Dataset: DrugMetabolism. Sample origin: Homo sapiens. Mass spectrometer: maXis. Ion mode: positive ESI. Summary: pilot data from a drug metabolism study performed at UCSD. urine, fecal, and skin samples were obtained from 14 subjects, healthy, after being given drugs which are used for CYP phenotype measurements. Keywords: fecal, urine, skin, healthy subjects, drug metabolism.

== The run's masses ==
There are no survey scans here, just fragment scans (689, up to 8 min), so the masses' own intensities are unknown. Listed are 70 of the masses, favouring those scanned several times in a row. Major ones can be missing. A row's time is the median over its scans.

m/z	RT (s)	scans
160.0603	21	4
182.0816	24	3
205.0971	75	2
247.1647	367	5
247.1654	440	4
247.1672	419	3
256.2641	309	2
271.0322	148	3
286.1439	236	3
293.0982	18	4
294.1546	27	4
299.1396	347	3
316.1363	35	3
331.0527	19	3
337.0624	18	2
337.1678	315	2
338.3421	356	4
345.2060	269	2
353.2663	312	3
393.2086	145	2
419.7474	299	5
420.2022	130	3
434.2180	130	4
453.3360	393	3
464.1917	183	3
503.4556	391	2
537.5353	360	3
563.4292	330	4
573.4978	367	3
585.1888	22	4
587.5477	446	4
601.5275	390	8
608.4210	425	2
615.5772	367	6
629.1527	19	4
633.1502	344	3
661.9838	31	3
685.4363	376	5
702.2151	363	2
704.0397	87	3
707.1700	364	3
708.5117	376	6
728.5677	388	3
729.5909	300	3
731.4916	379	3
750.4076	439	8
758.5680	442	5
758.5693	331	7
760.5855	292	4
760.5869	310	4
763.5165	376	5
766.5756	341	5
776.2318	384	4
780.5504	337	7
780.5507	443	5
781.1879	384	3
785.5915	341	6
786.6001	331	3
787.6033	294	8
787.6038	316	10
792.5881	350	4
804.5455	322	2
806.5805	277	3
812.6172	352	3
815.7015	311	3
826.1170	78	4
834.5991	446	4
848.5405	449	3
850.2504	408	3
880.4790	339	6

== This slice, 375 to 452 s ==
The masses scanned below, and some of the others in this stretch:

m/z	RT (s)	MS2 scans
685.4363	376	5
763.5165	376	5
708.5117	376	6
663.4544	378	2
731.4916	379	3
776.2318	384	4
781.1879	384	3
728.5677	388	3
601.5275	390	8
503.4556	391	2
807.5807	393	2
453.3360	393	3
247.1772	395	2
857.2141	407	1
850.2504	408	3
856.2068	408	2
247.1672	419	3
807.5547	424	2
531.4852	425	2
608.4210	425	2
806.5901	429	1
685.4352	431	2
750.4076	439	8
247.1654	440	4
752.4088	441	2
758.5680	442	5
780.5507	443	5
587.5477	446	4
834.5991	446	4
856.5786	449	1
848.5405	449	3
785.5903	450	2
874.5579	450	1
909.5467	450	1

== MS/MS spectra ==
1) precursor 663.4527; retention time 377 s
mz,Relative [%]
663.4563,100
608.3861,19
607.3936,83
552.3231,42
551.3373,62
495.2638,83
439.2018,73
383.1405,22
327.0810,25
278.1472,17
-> Ion formula C42H64O4P+; adduct and structure open.

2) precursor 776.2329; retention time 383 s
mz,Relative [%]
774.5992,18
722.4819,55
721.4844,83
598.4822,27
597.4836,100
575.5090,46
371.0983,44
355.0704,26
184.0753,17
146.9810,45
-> Reads as siloxane background ion. This scan alone may not settle the call.

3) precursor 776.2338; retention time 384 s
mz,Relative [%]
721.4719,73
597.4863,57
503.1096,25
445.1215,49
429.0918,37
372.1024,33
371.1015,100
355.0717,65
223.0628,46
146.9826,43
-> Reads as siloxane background ion. This scan alone may not settle the call.

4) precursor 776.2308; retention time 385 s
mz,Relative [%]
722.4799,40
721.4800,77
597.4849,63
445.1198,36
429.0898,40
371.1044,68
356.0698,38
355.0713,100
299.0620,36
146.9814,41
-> Reads as siloxane background ion. This scan alone may not settle the call.

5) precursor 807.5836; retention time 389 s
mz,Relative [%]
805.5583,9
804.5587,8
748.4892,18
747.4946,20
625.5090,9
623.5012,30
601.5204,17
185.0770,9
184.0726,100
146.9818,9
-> Tentatively the lipid PC 34:2;O2 (C42H80NO10P, [M+NH4]+).
Assigned peaks: 184.0726 = C5H15NO4P+; 601.5204 = C39H69O4+

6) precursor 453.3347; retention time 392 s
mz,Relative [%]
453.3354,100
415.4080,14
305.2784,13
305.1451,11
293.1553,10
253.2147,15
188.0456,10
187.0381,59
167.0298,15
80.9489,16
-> Ion formula probably C30H45O3+. This scan alone may not settle the call.

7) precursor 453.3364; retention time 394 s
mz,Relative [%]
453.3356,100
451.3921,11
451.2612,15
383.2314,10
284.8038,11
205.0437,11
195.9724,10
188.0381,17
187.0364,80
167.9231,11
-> Ion formula probably C30H45O3+. This scan alone may not settle the call.

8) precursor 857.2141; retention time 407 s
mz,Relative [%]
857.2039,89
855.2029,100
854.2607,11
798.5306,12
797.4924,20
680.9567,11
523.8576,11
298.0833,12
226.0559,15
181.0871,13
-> Ion formula probably C42H40NaO18+. The selected precursor is its M+2 isotope peak.

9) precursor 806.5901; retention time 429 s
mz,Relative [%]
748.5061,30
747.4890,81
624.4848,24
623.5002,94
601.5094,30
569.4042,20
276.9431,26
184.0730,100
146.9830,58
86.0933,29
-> Tentatively the lipid PC 35:1;O2 (C43H84NO10P, [M+H]+).

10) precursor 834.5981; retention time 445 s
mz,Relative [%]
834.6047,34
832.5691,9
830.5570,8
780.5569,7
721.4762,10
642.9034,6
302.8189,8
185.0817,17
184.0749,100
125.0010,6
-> PC 40:6, C48H84NO8P, [M+H]+; phosphatidylcholine by its class-specific fragments.
Assigned peaks: 184.0749 = C12H10NO+; 185.0817 = C9H13O4+; 721.4762 = C41H70O8P+ (C7H15N lost); 780.5569 = C44H79NO8P+ (C4H6 lost); 834.6047 = C48H85NO8P+ precursor

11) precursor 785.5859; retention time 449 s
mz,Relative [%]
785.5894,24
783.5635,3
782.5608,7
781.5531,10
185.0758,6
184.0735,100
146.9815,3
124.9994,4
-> Tentatively the lipid PC 36:3 (C44H82NO8P, [M+H]+). The selected precursor is its M+1 isotope peak.

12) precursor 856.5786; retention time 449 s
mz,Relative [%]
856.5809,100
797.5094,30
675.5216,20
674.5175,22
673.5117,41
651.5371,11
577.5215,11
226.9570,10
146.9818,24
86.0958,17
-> Elutes with scan 10, and together they fit one molecule, C48H84NO8P, as [M+H]+ there and [M+Na]+ here. That would make the ion C48H84NNaO8P+.
Assigned peaks: 86.0958 = C5H12N+; 577.5215 = C37H69O4+; 797.5094 = C45H75NaO8P+ (C3H9N lost); 856.5809 = C48H84NNaO8P+ precursor

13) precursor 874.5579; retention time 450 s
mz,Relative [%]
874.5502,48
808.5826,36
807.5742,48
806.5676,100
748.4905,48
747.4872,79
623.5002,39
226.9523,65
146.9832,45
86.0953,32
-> Fragments with one fitting formula: 86.0953 C5H12N+. Often a marker: 86.0953 (leucine or isoleucine immonium); isomers are possible.

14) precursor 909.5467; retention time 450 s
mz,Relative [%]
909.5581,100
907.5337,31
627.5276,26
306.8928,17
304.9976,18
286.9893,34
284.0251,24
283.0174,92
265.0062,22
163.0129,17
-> Probably PI 38:4, C47H83O13P, as [M+Na]+.
Assigned peaks: 163.0129 = C3H9NaO4P+

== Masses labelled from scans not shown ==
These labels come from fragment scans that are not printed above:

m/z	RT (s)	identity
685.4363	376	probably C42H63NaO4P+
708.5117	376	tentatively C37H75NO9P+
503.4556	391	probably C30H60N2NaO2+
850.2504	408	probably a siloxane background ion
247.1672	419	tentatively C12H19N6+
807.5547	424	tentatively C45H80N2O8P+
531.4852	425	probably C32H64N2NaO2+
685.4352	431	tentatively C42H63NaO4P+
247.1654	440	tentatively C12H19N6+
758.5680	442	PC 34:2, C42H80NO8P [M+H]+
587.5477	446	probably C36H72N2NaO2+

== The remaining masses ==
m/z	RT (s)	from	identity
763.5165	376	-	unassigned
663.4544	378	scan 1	probably C42H64O4P+
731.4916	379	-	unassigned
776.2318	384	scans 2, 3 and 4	probably a siloxane background ion
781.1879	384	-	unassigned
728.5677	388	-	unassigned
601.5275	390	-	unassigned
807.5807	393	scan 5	tentatively PC 34:2;O2, C42H80NO10P [M+NH4]+
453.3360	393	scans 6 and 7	tentatively C30H45O3+
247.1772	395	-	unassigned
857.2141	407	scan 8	perhaps an isotope peak of C42H40NaO18+
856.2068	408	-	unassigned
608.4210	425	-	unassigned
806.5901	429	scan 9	tentatively PC 35:1;O2, C43H84NO10P [M+H]+
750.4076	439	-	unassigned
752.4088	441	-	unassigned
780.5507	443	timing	probably [M+Na]+ of the molecule that gives 758.5680 (PC 34:2)
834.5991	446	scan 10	PC 40:6, C48H84NO8P [M+H]+
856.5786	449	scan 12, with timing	probably [M+Na]+ of the molecule that gives 834.5991 (PC 40:6)
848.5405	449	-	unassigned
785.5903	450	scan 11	perhaps an isotope peak of C44H83NO8P+
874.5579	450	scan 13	unassigned
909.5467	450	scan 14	likely PI 38:4, C47H83O13P [M+Na]+

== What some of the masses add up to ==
- At 442 s, 2 masses probably come from one molecule, PC 34:2 (C42H80NO8P): 758.5680 [M+H]+ and 780.5507 [M+Na]+.
- At 446 s, 2 masses probably come from one molecule, PC 40:6 (C48H84NO8P): 834.5991 [M+H]+ and 856.5786 [M+Na]+.